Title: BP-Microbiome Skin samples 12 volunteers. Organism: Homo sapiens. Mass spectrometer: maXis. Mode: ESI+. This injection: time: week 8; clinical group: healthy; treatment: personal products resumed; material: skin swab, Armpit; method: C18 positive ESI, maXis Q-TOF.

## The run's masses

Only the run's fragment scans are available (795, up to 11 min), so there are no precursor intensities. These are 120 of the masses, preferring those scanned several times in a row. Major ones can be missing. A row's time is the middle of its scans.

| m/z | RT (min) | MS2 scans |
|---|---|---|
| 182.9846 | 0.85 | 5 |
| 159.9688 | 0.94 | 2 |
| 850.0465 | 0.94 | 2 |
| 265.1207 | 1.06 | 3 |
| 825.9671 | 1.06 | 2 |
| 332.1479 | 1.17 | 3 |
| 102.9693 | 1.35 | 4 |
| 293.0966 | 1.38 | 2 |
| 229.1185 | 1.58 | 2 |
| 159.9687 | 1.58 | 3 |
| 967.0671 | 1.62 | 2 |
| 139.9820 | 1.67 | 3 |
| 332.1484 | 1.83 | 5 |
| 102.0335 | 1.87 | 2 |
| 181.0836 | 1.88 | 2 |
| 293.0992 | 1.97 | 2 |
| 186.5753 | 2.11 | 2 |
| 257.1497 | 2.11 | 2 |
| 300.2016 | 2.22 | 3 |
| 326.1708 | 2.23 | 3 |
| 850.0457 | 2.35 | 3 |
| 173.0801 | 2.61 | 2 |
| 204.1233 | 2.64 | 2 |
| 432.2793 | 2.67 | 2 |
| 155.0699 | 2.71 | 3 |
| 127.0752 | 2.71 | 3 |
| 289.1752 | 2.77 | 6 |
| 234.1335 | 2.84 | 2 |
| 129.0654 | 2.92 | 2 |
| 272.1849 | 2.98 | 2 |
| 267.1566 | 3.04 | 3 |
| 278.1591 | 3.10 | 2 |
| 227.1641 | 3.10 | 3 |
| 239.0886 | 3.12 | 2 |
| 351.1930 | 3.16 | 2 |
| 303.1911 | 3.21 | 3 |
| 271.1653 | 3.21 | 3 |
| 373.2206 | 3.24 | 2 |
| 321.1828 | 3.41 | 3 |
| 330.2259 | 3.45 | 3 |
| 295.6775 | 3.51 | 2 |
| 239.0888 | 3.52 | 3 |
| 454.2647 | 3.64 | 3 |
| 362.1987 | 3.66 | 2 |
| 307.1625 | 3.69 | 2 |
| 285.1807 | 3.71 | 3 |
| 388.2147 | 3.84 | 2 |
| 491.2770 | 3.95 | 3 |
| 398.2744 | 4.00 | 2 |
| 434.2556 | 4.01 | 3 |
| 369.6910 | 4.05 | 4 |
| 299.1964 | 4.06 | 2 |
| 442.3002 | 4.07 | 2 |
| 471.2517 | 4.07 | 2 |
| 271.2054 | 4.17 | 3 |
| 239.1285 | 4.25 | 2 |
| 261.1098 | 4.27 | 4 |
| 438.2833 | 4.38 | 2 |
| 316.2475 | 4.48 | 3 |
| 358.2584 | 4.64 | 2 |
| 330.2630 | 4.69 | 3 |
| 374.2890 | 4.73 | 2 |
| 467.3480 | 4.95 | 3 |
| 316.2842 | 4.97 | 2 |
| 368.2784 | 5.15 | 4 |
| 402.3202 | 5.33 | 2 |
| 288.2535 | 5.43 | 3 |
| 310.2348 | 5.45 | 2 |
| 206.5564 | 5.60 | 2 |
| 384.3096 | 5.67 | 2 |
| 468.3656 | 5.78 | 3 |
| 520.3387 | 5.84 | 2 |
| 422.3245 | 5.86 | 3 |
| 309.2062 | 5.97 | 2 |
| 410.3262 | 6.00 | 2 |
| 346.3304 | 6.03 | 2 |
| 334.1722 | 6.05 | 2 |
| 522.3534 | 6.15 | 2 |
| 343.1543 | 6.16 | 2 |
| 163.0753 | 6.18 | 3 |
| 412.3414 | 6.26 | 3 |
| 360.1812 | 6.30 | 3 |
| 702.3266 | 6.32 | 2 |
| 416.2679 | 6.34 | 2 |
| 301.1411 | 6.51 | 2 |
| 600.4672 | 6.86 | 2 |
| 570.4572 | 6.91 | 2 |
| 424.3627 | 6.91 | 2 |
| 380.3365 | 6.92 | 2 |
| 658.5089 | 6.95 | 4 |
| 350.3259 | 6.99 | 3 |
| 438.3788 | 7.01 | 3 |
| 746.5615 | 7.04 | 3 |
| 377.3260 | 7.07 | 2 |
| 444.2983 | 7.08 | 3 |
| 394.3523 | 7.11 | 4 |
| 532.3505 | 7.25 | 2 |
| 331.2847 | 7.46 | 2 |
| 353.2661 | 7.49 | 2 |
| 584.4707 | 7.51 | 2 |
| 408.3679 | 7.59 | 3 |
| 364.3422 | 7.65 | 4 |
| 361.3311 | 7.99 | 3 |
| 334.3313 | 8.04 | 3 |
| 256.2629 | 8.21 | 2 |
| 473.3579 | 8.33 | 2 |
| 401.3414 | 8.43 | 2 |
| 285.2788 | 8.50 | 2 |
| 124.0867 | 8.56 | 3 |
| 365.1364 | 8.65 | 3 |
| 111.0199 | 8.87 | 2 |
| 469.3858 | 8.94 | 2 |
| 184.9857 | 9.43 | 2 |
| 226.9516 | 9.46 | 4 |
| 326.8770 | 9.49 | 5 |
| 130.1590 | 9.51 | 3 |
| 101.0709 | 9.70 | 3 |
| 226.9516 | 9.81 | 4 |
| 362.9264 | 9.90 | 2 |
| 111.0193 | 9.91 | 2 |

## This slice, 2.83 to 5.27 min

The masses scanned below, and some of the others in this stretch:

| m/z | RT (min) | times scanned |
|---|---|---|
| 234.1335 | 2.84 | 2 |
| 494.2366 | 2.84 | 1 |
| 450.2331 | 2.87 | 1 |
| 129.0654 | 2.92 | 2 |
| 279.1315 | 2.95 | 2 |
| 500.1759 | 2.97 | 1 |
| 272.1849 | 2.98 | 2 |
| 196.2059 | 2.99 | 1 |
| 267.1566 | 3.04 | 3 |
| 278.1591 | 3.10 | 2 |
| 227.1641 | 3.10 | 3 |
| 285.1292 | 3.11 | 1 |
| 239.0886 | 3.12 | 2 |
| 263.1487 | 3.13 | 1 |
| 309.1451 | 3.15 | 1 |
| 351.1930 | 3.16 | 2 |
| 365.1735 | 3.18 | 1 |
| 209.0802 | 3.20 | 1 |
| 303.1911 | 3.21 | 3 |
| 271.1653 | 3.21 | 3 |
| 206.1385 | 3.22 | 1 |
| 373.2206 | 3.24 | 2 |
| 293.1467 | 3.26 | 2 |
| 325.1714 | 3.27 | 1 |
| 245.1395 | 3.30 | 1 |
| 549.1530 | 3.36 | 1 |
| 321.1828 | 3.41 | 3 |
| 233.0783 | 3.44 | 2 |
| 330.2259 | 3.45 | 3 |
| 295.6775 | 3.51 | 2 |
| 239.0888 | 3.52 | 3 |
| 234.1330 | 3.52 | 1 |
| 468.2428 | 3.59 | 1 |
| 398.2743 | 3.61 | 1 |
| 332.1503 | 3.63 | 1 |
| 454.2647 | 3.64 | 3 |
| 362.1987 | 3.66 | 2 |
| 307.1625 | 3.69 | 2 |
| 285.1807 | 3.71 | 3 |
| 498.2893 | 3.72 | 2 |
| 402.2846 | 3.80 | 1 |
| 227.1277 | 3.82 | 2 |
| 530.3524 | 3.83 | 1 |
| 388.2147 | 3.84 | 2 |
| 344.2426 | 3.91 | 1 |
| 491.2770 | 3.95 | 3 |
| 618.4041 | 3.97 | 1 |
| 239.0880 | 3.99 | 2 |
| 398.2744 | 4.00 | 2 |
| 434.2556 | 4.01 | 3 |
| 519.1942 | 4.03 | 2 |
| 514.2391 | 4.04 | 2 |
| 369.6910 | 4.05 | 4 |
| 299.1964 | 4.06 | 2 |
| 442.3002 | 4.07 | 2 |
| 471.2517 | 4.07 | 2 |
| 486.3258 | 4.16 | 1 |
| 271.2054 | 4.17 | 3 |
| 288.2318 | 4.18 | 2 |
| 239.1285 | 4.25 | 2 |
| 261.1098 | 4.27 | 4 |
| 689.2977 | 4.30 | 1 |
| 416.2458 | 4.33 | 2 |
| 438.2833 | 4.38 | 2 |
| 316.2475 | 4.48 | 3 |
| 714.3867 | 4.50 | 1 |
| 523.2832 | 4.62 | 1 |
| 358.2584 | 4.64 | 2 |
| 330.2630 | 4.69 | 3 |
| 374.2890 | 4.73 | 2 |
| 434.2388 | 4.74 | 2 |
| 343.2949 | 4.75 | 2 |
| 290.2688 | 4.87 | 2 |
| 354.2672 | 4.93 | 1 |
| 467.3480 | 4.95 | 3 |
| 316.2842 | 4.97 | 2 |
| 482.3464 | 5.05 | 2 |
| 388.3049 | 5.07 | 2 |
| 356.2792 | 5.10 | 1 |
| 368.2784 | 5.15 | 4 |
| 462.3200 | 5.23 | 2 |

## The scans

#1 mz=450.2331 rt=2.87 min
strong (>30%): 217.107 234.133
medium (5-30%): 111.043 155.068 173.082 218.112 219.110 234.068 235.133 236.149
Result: Tentatively Lactone G (AA-DEG), O=C1CCCCC(=O)OCCOCCO1 (C10H16O5, [2M+NH4]+). Another ion of the same compound would help confirm this. Confidence 0.58.
Peak formulas, by exact mass: m/z 111.043 C6H7O2+; m/z 173.082 C8H13O4+; m/z 217.107 C10H17O5+; m/z 234.133 C10H20NO5+; m/z 235.133 C14H19O3+; m/z 236.149 C10H22NO5+

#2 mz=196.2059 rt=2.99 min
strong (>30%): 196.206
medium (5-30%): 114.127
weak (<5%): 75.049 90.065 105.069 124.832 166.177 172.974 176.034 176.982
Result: Tentatively N,N-Dicyclohexylmethylamine, CN(C1CCCCC1)C1CCCCC1 (C13H25N, [M+H]+).

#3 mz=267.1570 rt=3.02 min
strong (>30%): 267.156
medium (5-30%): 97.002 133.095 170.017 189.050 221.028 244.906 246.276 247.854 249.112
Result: Ion formula probably C15H23O4+. This scan alone may not settle the call. Much of the strong signal is not assigned to this ion.

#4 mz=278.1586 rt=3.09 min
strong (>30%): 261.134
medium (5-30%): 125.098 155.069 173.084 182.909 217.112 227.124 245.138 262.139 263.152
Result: Tentative formulas, best first: C12H24NO6+ 0.51.

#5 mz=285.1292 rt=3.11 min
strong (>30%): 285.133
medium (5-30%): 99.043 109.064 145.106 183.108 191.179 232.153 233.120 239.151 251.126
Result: Composition C12H22NaO6+; not identified further. Another ion of the same compound would help confirm this.

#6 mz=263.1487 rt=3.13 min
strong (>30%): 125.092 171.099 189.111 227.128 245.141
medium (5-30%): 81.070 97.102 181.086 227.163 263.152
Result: Likely the lipid MG 9:1;O2 (C12H22O6, [M+H]+).

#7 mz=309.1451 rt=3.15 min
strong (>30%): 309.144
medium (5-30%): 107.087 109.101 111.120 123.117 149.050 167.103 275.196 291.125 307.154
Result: Ion formula probably C15H21N2O5+. This scan alone may not settle the call.

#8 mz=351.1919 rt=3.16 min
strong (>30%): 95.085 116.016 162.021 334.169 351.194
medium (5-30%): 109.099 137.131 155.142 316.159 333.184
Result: No confident match or formula.

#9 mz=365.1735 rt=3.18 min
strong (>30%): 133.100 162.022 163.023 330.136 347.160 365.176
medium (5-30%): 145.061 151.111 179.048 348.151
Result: Precursor loses H2O to 347.160, H2O + NH3 to 330.136. Tentative formulas, best first: C15H29N2O6S+ 0.53. The first would be C15H28N2O6S as [M+H]+. Assuming C15H29N2O6S+: fragments: 347.160 C15H27N2O5S+, 330.136 C15H24NO5S+, 162.022 C5H8NO3S+, 151.111 C10H15O+, 145.061 C5H9N2O3+, 133.100 C10H13+.

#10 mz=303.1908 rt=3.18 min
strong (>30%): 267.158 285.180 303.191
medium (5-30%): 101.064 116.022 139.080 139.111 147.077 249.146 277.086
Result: Composition C14H27N2O5+; not identified further. This scan alone may not settle the call. Much of the strong signal is not assigned to this ion.

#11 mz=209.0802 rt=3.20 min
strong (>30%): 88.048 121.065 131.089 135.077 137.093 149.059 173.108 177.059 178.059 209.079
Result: Ion formula probably C11H13O4+. Much of the strong signal is not assigned to this ion.

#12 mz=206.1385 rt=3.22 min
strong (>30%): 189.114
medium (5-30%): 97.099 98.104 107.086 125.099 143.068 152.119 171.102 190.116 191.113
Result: Composition C9H20NO4+; not identified further. Much of the strong signal is not assigned to this ion.

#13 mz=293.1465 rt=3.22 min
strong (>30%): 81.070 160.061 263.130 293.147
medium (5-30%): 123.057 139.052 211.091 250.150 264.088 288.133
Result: Composition C13H22N2NaO4+; not identified further. Another ion of the same compound would help confirm this.

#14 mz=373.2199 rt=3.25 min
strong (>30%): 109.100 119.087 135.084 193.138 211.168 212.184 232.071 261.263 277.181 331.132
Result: Composition C19H33O7+; not identified further. This scan alone may not settle the call. Much of the strong signal is not assigned to this ion.

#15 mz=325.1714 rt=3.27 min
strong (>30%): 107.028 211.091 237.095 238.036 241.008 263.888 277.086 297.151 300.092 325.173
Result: Ion formula probably C14H26N2NaO5+. Another ion of the same compound would help confirm this. Much of the strong signal is not assigned to this ion.

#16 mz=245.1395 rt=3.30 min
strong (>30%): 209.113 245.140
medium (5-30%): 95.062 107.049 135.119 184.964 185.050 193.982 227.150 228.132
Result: Ion formula probably C12H21O5+. This scan alone may not settle the call. Much of the strong signal is not assigned to this ion.

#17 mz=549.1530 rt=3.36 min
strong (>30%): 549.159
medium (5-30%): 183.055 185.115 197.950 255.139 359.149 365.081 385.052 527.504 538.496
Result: Ion formula probably C24H30NaO13+. Another ion of the same compound would help confirm this.

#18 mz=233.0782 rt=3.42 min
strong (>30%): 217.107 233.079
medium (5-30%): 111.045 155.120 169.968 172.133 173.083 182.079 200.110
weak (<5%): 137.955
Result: Composition C11H14NaO4+; not identified further. Another ion of the same compound would help confirm this.

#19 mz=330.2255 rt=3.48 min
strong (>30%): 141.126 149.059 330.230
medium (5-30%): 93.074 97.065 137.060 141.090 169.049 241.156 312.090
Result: Ion formula probably C17H32NO5+. This scan alone may not settle the call. Much of the strong signal is not assigned to this ion.

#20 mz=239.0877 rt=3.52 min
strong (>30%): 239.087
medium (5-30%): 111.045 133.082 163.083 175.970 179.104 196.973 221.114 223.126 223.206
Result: Ion formula probably C10H16NaO5+. Another ion of the same compound would help confirm this. Much of the strong signal is not assigned to this ion.

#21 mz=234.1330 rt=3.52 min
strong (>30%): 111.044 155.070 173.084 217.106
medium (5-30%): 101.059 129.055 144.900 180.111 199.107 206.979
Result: Tentatively Lactone G (AA-DEG), O=C1CCCCC(=O)OCCOCCO1 (C10H16O5, [M+NH4]+). This scan alone may not settle the call. Confidence 0.59.
Peak formulas, by exact mass: m/z 101.059 C5H9O2+; m/z 111.044 C6H7O2+; m/z 129.055 C6H9O3+; m/z 155.070 C8H11O3+; m/z 217.106 C10H17O5+ (loss of NH3)
Ranked candidates for C10H16O5 [M+NH4]+: Lactone G (AA-DEG), O=C1CCCCC(=O)OCCOCCO1: 0.59; 6-(2-ethenoxyethoxy)-6-oxohexanoic acid, C=COCCOC(=O)CCCCC(=O)O: 0.03; other: 0.38

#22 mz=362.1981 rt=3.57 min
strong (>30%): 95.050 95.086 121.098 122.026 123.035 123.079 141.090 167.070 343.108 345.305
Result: By mass alone: 95.086 C7H11+, 95.050 C6H7O+.

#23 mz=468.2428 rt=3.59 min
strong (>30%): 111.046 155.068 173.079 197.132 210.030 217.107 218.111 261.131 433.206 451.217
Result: Composition C20H38NO11+; not identified further. This scan alone may not settle the call. Much of the strong signal is not assigned to this ion.

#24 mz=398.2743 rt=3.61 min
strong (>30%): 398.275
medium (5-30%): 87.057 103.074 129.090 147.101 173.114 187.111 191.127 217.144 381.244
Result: Ion formula probably C18H40NO8+. This spectrum alone may not be enough to confirm it.

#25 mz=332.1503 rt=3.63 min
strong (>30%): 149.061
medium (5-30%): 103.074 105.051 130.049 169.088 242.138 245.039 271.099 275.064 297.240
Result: Ion formula probably C18H22NO5+. Much of the strong signal is not assigned to this ion.

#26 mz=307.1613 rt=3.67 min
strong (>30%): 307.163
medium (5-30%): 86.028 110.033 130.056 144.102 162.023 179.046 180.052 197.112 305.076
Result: C14H24N2NaO4+; most likely C14H24N2O4 as [M+Na]+. No structure assigned. Another ion of the same compound would help confirm this. Confidence 0.78.
Peak formulas, by exact mass: m/z 144.102 C7H14NO2+; m/z 307.163 precursor

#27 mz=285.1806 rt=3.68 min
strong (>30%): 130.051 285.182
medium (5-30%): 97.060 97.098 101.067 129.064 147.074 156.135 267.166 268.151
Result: Comes out with scan 26, and together they fit one molecule, C14H24N2O4, as [M+Na]+ there and [M+H]+ here. So this ion is probably C14H25N2O4+.

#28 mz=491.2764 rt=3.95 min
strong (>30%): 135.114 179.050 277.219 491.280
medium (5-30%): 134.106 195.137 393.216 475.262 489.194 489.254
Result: No confident match or formula.

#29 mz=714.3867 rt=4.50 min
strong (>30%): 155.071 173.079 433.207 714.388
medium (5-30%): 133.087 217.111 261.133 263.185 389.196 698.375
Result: No annotation.

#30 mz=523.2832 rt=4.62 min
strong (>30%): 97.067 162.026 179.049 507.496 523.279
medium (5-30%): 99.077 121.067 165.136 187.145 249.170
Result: Unassigned.

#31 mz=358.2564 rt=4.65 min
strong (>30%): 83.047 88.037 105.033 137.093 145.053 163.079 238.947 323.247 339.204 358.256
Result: Ion formula probably C19H36NO5+. This spectrum alone may not be enough to confirm it. Much of the strong signal is not assigned to this ion.

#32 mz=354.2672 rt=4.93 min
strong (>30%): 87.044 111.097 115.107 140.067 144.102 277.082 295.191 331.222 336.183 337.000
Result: Ion formula probably C20H36NO4+. This scan alone may not settle the call. Much of the strong signal is not assigned to this ion.

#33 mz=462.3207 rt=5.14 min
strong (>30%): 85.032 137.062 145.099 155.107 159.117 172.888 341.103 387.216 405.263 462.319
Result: By mass alone: 159.117 C12H15+, 155.107 C9H15O2+.

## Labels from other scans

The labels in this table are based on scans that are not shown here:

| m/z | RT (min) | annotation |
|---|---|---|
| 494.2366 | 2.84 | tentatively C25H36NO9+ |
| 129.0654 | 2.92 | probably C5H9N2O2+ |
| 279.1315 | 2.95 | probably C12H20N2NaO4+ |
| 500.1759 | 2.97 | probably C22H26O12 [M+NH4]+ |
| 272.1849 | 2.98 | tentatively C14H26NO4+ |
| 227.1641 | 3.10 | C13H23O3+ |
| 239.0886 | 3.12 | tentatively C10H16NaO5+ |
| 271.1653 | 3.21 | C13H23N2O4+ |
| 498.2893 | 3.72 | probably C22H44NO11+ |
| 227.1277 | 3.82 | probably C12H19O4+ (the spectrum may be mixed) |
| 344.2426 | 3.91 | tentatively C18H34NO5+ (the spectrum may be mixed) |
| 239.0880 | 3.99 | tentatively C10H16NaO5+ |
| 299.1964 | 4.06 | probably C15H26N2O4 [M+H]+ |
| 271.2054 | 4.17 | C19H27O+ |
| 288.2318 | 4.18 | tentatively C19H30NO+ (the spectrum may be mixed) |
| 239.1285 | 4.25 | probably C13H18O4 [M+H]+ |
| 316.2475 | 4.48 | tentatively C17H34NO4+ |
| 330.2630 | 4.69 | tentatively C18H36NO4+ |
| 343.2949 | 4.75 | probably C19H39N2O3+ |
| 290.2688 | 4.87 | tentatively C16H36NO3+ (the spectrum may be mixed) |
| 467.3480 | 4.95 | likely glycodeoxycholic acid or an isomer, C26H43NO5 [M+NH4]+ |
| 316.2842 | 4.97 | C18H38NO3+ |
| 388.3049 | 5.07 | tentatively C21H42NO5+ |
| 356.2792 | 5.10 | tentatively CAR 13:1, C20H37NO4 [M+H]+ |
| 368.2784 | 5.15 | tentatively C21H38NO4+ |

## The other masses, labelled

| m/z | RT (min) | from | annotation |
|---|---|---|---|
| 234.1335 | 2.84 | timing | probably [M+NH4]+ of the molecule that gives 450.2331 (tentatively Lactone G (AA-DEG)), usually a lab contaminant |
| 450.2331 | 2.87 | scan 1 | tentatively Lactone G (AA-DEG), C10H16O5 [2M+NH4]+, usually a lab contaminant |
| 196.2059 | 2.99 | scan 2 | tentatively N,N-Dicyclohexylmethylamine, C13H25N [M+H]+, usually a lab contaminant |
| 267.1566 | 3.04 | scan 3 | tentatively C15H23O4+ (the spectrum may be mixed) |
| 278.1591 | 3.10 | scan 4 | unassigned |
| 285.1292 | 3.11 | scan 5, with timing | probably [M+Na]+ of the molecule that gives 263.1487 (likely MG 9:1;O2) |
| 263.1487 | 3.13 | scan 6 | likely MG 9:1;O2, C12H22O6 [M+H]+ |
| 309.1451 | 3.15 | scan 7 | tentatively C15H21N2O5+ |
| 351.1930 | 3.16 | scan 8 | unassigned |
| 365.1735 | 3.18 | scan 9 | unassigned |
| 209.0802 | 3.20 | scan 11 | tentatively C11H13O4+ (the spectrum may be mixed) |
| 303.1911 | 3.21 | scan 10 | probably C14H27N2O5+ (the spectrum may be mixed) |
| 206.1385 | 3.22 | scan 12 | probably C9H20NO4+ (the spectrum may be mixed) |
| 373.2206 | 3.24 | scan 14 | probably C19H33O7+ (the spectrum may be mixed) |
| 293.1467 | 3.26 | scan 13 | probably C13H22N2NaO4+ |
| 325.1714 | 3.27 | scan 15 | tentatively C14H26N2NaO5+ (the spectrum may be mixed) |
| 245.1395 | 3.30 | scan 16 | tentatively C12H21O5+ (the spectrum may be mixed) |
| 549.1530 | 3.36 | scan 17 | tentatively C24H30NaO13+ |
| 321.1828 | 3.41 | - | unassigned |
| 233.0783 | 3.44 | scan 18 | probably C11H14NaO4+ |
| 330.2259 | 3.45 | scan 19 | tentatively C17H32NO5+ (the spectrum may be mixed) |
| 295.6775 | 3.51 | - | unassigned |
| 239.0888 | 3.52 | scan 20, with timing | probably [M+Na]+ of the molecule that gives 234.1330 (tentatively Lactone G (AA-DEG)), usually a lab contaminant |
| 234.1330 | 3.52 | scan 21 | tentatively Lactone G (AA-DEG), C10H16O5 [M+NH4]+, usually a lab contaminant |
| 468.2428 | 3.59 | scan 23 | probably C20H38NO11+ (the spectrum may be mixed) |
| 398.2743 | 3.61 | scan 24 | tentatively C18H40NO8+ |
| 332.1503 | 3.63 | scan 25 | tentatively C18H22NO5+ (the spectrum may be mixed) |
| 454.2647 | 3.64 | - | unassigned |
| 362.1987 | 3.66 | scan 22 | unassigned |
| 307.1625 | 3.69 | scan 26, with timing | probably [M+Na]+ of the molecule that gives 285.1807 (C14H24N2O4) |
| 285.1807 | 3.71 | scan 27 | probably C14H24N2O4 [M+H]+ |
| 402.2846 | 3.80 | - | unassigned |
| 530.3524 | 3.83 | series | likely an ethoxylated polymer, in a series with steps of C2H4O |
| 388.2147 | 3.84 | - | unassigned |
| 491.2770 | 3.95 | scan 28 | unassigned |
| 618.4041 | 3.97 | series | likely an ethoxylated polymer, in a series with steps of C2H4O |
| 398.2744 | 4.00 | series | likely an ethoxylated polymer, in a series with steps of C2H4O |
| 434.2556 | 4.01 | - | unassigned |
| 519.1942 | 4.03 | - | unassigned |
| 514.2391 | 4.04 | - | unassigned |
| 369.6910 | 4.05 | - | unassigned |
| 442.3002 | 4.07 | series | likely an ethoxylated polymer, in a series with steps of C2H4O |
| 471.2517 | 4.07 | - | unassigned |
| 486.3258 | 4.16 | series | likely an ethoxylated polymer, in a series with steps of C2H4O |
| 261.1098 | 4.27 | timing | probably [M+Na]+ of the molecule that gives 239.1285 (C13H18O4) |
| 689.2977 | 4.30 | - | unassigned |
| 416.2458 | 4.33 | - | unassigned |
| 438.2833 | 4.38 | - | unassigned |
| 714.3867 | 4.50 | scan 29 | unassigned |
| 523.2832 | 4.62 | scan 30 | unassigned |
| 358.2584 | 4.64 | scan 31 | tentatively C19H36NO5+ (the spectrum may be mixed) |
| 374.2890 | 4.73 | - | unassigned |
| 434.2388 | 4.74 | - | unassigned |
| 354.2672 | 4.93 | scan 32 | tentatively C20H36NO4+ (the spectrum may be mixed) |
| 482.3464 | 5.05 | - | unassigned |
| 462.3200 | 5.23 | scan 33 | unassigned |

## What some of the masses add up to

- At 2.87 min, 2 masses probably come from one molecule, tentatively Lactone G (AA-DEG) (C10H16O5), usually a lab contaminant: 450.2331 [2M+NH4]+ and 234.1335 [M+NH4]+.
- At 3.13 min, 2 masses probably come from one molecule, likely MG 9:1;O2 (C12H22O6): 263.1487 [M+H]+ and 285.1292 [M+Na]+.
- At 3.52 min, 2 masses probably come from one molecule, tentatively Lactone G (AA-DEG) (C10H16O5), usually a lab contaminant: 234.1330 [M+NH4]+ and 239.0888 [M+Na]+.
- At 3.71 min, 2 masses probably come from one molecule, C14H24N2O4: 285.1807 [M+H]+ and 307.1625 [M+Na]+.
- At 4.25 min, 2 masses probably come from one molecule, C13H18O4: 239.1285 [M+H]+ and 261.1098 [M+Na]+.